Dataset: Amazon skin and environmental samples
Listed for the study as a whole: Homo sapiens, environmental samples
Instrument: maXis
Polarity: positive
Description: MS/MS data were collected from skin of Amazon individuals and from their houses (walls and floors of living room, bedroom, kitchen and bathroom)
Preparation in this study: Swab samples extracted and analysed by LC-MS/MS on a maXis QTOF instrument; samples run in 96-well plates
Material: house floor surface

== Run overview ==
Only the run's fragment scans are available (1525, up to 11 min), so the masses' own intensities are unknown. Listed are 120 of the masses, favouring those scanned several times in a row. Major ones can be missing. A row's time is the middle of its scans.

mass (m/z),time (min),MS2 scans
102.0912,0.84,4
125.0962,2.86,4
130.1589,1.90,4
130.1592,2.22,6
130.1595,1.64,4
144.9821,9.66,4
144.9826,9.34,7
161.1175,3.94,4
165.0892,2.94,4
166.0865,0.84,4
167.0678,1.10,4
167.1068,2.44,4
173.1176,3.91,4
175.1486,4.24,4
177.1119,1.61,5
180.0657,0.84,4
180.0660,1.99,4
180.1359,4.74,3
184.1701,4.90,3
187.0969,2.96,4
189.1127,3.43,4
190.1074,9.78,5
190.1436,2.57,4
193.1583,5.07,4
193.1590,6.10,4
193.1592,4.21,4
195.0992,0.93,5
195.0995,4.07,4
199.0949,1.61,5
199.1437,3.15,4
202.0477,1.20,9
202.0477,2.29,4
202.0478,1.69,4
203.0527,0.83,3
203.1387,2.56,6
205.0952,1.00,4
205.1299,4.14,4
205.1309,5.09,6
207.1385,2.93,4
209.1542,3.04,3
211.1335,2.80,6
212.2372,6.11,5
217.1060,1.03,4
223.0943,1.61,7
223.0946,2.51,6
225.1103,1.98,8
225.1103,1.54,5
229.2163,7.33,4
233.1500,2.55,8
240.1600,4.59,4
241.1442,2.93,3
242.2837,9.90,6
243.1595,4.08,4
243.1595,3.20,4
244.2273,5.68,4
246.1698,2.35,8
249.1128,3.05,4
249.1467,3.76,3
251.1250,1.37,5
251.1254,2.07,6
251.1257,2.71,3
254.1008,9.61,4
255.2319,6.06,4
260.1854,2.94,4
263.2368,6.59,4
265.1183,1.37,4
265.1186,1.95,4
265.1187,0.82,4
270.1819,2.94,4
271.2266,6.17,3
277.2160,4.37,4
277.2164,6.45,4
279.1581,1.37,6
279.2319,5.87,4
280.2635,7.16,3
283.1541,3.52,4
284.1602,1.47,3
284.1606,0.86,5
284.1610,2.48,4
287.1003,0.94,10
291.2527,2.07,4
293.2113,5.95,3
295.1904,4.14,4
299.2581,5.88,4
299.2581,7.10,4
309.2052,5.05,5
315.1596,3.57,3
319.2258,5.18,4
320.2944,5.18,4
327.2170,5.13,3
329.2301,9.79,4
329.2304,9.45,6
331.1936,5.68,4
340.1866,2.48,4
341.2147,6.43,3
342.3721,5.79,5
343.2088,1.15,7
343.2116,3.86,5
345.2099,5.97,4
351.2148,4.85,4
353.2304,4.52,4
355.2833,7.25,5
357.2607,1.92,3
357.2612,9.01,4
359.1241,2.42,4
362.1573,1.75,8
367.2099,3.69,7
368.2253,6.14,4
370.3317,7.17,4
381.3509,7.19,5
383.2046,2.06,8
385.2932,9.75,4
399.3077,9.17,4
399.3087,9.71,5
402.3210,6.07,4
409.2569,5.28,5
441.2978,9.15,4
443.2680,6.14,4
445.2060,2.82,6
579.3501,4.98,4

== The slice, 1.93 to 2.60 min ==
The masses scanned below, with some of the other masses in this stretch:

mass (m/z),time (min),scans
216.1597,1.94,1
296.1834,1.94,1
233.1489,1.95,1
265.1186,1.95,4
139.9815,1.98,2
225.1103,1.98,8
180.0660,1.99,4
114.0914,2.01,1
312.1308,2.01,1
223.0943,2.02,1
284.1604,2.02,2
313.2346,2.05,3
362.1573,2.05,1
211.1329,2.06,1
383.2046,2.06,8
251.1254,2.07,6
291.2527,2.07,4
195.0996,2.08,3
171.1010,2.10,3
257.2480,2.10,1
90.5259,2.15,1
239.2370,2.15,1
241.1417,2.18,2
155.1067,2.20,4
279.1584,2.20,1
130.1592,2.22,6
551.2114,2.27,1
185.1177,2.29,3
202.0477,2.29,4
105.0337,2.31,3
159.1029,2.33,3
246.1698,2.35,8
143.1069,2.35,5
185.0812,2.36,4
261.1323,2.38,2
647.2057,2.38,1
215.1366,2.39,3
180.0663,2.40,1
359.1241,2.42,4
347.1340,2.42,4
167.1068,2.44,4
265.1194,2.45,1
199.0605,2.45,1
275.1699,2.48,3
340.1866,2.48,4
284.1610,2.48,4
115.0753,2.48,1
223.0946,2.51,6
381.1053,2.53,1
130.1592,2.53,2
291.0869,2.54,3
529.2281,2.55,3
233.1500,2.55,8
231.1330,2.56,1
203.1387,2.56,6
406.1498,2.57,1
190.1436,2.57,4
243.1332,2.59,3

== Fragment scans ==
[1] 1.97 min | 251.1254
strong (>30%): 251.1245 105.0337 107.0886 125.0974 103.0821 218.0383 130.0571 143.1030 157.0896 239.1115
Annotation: Best ion formula, uncertain: C12H20NaO4+. This scan alone may not settle the call. Much of the strong signal is not assigned to this ion.

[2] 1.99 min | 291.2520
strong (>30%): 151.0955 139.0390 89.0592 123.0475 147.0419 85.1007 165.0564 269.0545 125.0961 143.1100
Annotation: Low-mass fragments fit 89.0592 C4H9O2+, 85.1007 C6H13+. Often a marker: 89.0592 (polyethylene glycol unit); isomers are possible. Formula: undetermined. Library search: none.

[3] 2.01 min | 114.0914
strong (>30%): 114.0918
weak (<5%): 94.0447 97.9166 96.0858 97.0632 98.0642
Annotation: Composition C6H12NO+; not identified further.

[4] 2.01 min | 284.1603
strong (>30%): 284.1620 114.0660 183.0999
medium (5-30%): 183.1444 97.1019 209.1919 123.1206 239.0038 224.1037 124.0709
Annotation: Low-mass fragments fit 97.1019 C7H13+. Formula: undetermined. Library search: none.

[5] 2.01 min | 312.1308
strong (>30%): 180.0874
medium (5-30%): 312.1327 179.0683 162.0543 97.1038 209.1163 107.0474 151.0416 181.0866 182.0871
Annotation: C12H18N5O5+; most likely C12H17N5O5 as [M+H]+. No structure assigned. Confidence 0.85.
Candidates for C12H17N5O5 [M+H]+, with the chance of each:
  0.24 N2,N2-Dimethylguanosine, CN(C)c1nc2c(ncn2C2OC(CO)C(O)C2O)c(=O)[nH]1
  0.07 OCCNc1ncnc2c1ncn2C1OC(CO)C(O)C1O
  0.69 none of these
Peak formulas, by exact mass:
  312.1327 C12H18N5O5+ (precursor)
  180.0874 C7H10N5O+ (loss of C5H8O4)
  179.0683 C8H9N3O2+•
  162.0543 C9H8NO2+ (loss of C3H10N4O3)

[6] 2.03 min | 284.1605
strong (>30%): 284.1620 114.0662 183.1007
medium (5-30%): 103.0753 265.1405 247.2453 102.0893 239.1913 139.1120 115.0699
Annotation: Formula candidates: C13H22N3O4+ 0.16. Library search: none.

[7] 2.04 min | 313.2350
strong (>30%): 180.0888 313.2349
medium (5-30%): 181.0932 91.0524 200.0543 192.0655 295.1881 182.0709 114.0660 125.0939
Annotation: Formula: undetermined. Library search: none.

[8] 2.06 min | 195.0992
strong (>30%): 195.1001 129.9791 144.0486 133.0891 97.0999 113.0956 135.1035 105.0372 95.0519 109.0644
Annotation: Best ion formula, uncertain: C9H16NaO3+. This scan alone may not settle the call. Much of the strong signal is not assigned to this ion.

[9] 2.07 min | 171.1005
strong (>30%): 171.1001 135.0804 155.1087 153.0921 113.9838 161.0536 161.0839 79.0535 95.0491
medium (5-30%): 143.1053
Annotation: Best ion formula, uncertain: C9H15O3+. This scan alone may not settle the call.

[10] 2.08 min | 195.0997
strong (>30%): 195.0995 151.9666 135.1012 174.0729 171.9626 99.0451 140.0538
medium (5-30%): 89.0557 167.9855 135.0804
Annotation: Best ion formula, uncertain: C9H16NaO3+. This scan alone may not settle the call. Much of the strong signal is not assigned to this ion.

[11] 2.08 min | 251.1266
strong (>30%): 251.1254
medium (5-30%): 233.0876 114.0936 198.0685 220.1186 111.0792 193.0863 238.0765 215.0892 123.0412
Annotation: Best ion formula, uncertain: C12H20NaO4+. This scan alone may not settle the call. Much of the strong signal is not assigned to this ion.

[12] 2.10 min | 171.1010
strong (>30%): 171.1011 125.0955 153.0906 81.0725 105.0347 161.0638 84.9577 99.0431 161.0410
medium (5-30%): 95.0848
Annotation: Best ion formula, uncertain: C9H15O3+. Much of the strong signal is not assigned to this ion.

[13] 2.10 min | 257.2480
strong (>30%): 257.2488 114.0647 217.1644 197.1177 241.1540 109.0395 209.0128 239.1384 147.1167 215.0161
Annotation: Best ion formula, uncertain: C16H33O2+. This scan alone may not settle the call. Much of the strong signal is not assigned to this ion.

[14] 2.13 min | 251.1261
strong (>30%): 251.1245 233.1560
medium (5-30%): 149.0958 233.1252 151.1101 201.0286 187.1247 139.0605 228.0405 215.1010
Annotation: Best ion formula, uncertain: C12H20NaO4+. This scan alone may not settle the call. Much of the strong signal is not assigned to this ion.

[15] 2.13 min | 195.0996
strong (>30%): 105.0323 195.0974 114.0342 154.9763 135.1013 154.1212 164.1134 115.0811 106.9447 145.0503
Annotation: Formula: undetermined. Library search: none.

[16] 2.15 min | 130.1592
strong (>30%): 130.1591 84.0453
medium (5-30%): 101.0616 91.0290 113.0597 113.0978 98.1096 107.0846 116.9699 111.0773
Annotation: Best ion formula, uncertain: C8H20N+.

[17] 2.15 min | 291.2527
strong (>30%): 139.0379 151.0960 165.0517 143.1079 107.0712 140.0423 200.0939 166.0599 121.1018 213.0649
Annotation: Low-mass fragments fit 107.0712 C4H11O3+. Formula: undetermined. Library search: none.

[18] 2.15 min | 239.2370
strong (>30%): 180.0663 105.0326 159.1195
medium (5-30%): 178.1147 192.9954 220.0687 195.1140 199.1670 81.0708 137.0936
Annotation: Best ion formula, uncertain: C16H31O+. Much of the strong signal is not assigned to this ion.

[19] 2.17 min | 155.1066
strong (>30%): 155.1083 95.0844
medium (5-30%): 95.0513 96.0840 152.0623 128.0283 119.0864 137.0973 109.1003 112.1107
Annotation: Precursor loses 2 H2O to 119.0864, CH2O2 to 109.1003, C2H4O2 to 95.0844. Formula: undetermined. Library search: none.

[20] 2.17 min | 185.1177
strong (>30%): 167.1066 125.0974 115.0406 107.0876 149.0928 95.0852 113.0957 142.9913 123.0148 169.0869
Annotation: Composition C10H17O3+; not identified further.

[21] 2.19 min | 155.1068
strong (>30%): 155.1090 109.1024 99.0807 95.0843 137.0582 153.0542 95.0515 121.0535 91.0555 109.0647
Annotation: Precursor loses C2H6O to 109.0647. Formula: undetermined. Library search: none.

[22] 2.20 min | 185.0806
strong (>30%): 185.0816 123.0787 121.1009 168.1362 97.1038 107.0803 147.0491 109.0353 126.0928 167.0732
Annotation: Best ion formula, uncertain: C9H13O4+. This scan alone may not settle the call. Much of the strong signal is not assigned to this ion.

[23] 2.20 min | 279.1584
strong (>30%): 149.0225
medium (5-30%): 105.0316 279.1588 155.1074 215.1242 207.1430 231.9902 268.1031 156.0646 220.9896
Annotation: Best ion formula, uncertain: C16H23O4+. Much of the strong signal is not assigned to this ion.

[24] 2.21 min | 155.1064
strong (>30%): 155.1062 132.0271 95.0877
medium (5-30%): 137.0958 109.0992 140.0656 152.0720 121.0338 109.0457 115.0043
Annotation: Best ion formula, uncertain: C9H15O2+. Much of the strong signal is not assigned to this ion.

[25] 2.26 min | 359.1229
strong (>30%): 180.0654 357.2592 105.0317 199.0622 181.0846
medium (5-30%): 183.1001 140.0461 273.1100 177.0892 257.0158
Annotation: Best ion formula, uncertain: C18H19N2O6+. This scan alone may not settle the call.

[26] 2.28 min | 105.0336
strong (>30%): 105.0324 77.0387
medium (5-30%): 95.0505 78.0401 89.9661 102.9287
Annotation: Composition C7H5O+; not identified further. This scan alone may not settle the call. Confidence 0.98.
Candidates for C7H4O [M+H]+, with the chance of each:
  0.14 hepta-2,4,6-triyn-1-ol, C#CC#CC#CCO
  0.03 bicyclo[4.1.0]hepta-1,3,5-trien-7-one, O=c1c2ccccc12
  0.83 none of these
Peak formulas, by exact mass:
  105.0324 C7H5O+ (precursor)
  77.0387 C6H5+ (loss of CO)

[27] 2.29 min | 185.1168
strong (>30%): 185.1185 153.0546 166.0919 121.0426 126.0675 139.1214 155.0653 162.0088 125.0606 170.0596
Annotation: Best ion formula, uncertain: C10H17O3+. Much of the strong signal is not assigned to this ion.

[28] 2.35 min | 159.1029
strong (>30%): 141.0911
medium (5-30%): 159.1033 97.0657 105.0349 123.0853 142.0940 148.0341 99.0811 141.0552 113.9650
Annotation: C8H15O3+; most likely C8H14O3 as [M+H]+. No structure assigned. This scan alone may not settle the call. Confidence 0.71.
Peak formulas, by exact mass:
  159.1033 C8H15O3+ (precursor)
  141.0911 C8H13O2+ (loss of H2O)
  99.0811 C6H11O+ (loss of C2H4O2)
  97.0657 C6H9O+ (loss of C2H6O2)

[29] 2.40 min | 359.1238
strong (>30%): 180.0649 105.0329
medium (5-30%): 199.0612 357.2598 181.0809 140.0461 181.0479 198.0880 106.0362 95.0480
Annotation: Composition C18H19N2O6+; not identified further. Confidence 0.95. Likely class: Benzene and substituted derivatives.
Peak formulas, by exact mass:
  199.0612 C9H11O5+ (loss of C9H8N2O)
  180.0649 C9H10NO3+ (loss of C9H9NO3)
  105.0329 C7H5O+

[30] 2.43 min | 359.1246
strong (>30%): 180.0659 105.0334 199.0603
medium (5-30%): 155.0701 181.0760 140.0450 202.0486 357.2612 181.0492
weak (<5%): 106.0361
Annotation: Composition C18H19N2O6+; not identified further. Confidence 0.95. Likely class: Benzene and substituted derivatives.
Peak formulas, by exact mass:
  202.0486 C11H8NO3+ (loss of C7H11NO3)
  199.0603 C9H11O5+ (loss of C9H8N2O)
  181.0760 C12H9N2+ (loss of C6H10O6)
  181.0492 C9H9O4+ (loss of C9H10N2O2)
  180.0659 C9H10NO3+ (loss of C9H9NO3)
  155.0701 C8H11O3+
  105.0334 C7H5O+

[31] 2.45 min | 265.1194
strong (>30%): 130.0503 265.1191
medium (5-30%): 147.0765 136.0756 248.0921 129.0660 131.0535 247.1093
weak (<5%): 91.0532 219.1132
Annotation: [M+H]+, C13H16N2O4, c1ccccc1CC(=O)NC(CCC(N)=O)C(=O)O, Phenylacetylglutamine [level 2].
Peak formulas, by exact mass:
  265.1191 C13H17N2O4+ (precursor)
  248.0921 C13H14NO4+ (loss of NH3)
  247.1093 C13H15N2O3+ (loss of H2O)
  147.0765 C5H11N2O3+ (loss of C8H6O)
  136.0756 C8H10NO+ (loss of C5H7NO3)
  130.0503 C5H8NO3+ (loss of C8H9NO)
  129.0660 C5H9N2O2+ (loss of C8H8O2)

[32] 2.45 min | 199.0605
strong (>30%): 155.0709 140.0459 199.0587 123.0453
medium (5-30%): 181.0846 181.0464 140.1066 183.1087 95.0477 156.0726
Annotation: [M+H]+ of C9H10O5; best candidate, uncertain: Syringic acid, COc1cc(C(=O)O)cc(OC)c1O. Confidence 0.56. Likely class: Benzene and substituted derivatives.
Candidates for C9H10O5 [M+H]+, with the chance of each:
  0.56 Syringic acid, COc1cc(C(=O)O)cc(OC)c1O
  0.20 3-Hydroxy-4,5-dimethoxybenzoic acid, COc1cc(C(=O)O)cc(O)c1OC
  0.24 none of these
Peak formulas, by exact mass:
  199.0587 C9H11O5+ (precursor)
  155.0709 C8H11O3+ (loss of CO2)
  140.0459 C7H8O3+•

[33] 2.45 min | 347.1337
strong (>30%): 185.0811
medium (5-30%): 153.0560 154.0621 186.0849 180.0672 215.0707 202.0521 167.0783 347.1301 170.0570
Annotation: C15H23O9+; most likely C15H22O9 as [M+H]+. No structure assigned. Confidence 0.82. Likely class: Organooxygen compounds.
Peak formulas, by exact mass:
  347.1301 C15H23O9+ (precursor)
  215.0707 C13H11O3+
  185.0811 C9H13O4+ (loss of C6H10O5)
  154.0621 C8H10O3+•

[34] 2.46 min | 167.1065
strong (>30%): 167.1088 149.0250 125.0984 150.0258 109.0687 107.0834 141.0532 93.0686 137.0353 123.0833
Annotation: Formula: undetermined. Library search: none.

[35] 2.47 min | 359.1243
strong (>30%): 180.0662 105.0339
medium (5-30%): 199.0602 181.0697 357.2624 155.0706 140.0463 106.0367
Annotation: Composition C18H19N2O6+; not identified further. Confidence 0.99.
Peak formulas, by exact mass:
  199.0602 C9H11O5+ (loss of C9H8N2O)
  180.0662 C9H10NO3+ (loss of C9H9NO3)
  155.0706 C8H11O3+
  105.0339 C7H5O+

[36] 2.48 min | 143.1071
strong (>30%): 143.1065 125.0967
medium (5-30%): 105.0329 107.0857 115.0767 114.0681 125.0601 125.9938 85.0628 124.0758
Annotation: C8H15O2+; most likely C8H14O2 as [M+H]+. No structure assigned. Confidence 0.95.
Peak formulas, by exact mass:
  143.1065 C8H15O2+ (precursor)
  125.0967 C8H13O+ (loss of H2O)
  107.0857 C8H11+ (loss of 2 H2O)

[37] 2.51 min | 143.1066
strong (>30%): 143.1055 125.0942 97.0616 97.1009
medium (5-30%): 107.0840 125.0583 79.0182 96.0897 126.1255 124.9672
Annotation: C8H15O2+; most likely C8H14O2 as [M+H]+. No structure assigned.

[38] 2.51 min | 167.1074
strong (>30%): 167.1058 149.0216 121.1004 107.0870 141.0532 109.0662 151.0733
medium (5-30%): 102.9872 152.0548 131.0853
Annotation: C10H15O2+; most likely C10H14O2 as [M+H]+. No structure assigned. Much of the strong signal is not assigned to this ion.

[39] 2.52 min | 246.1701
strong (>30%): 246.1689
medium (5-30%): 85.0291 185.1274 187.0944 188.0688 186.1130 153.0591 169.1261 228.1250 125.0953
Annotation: Best ion formula, uncertain: C12H24NO4+.

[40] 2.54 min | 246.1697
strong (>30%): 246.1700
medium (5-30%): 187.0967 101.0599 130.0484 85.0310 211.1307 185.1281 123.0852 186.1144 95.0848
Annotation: Best ion formula, uncertain: C12H24NO4+.

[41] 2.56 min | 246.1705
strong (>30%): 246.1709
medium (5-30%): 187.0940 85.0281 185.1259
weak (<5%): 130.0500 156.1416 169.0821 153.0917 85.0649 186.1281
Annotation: Best ion formula, uncertain: C12H24NO4+.

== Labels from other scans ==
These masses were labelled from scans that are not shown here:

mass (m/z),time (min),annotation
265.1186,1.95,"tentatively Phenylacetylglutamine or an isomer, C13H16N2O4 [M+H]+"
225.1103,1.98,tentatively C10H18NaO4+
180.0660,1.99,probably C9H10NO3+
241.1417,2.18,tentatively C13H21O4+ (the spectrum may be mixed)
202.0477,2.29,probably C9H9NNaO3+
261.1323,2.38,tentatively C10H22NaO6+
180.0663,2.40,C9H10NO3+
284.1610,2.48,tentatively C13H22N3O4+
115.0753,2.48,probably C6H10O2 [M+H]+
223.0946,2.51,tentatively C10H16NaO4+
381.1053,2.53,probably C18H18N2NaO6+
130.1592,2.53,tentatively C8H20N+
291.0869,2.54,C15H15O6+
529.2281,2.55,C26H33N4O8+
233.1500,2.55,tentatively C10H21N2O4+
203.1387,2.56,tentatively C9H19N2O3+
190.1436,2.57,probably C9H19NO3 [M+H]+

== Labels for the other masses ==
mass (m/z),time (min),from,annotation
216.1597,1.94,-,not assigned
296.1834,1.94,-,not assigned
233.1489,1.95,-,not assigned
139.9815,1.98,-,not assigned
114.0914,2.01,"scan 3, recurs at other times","probably C6H12NO+ (perhaps background, or a peak's tail)"
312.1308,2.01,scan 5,probably C12H17N5O5 [M+H]+
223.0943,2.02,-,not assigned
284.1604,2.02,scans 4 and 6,not assigned
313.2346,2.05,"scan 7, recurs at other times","not assigned (perhaps background, or a peak's tail)"
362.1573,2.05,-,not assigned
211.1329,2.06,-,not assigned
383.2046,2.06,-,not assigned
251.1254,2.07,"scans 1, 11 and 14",tentatively C12H20NaO4+ (the spectrum may be mixed)
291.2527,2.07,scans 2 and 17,not assigned
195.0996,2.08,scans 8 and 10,tentatively C9H16NaO3+ (the spectrum may be mixed)
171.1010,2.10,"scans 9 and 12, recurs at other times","tentatively C9H15O3+ (perhaps background, or a peak's tail)"
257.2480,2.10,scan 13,tentatively C16H33O2+ (the spectrum may be mixed)
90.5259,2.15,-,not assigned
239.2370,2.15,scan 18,tentatively C16H31O+ (the spectrum may be mixed)
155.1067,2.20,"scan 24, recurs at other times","tentatively C9H15O2+ (the spectrum may be mixed) (perhaps background, or a peak's tail)"
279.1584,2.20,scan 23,tentatively C16H23O4+ (the spectrum may be mixed)
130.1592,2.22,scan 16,tentatively C8H20N+
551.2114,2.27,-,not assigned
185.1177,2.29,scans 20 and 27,probably C10H17O3+
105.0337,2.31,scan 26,probably C7H5O+
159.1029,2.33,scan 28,probably C8H14O3 [M+H]+
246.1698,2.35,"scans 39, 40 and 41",tentatively C12H24NO4+
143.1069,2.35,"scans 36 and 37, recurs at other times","probably C8H14O2 [M+H]+ (perhaps background, or a peak's tail)"
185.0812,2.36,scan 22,tentatively C9H13O4+ (the spectrum may be mixed)
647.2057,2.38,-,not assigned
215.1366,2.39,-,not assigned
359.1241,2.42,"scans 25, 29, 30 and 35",tentatively C18H19N2O6+
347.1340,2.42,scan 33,probably C15H22O9 [M+H]+
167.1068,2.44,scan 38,probably C10H14O2 [M+H]+ (the spectrum may be mixed)
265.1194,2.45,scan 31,"putatively Phenylacetylglutamine, C13H16N2O4 [M+H]+"
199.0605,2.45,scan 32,"tentatively Syringic acid, C9H10O5 [M+H]+"
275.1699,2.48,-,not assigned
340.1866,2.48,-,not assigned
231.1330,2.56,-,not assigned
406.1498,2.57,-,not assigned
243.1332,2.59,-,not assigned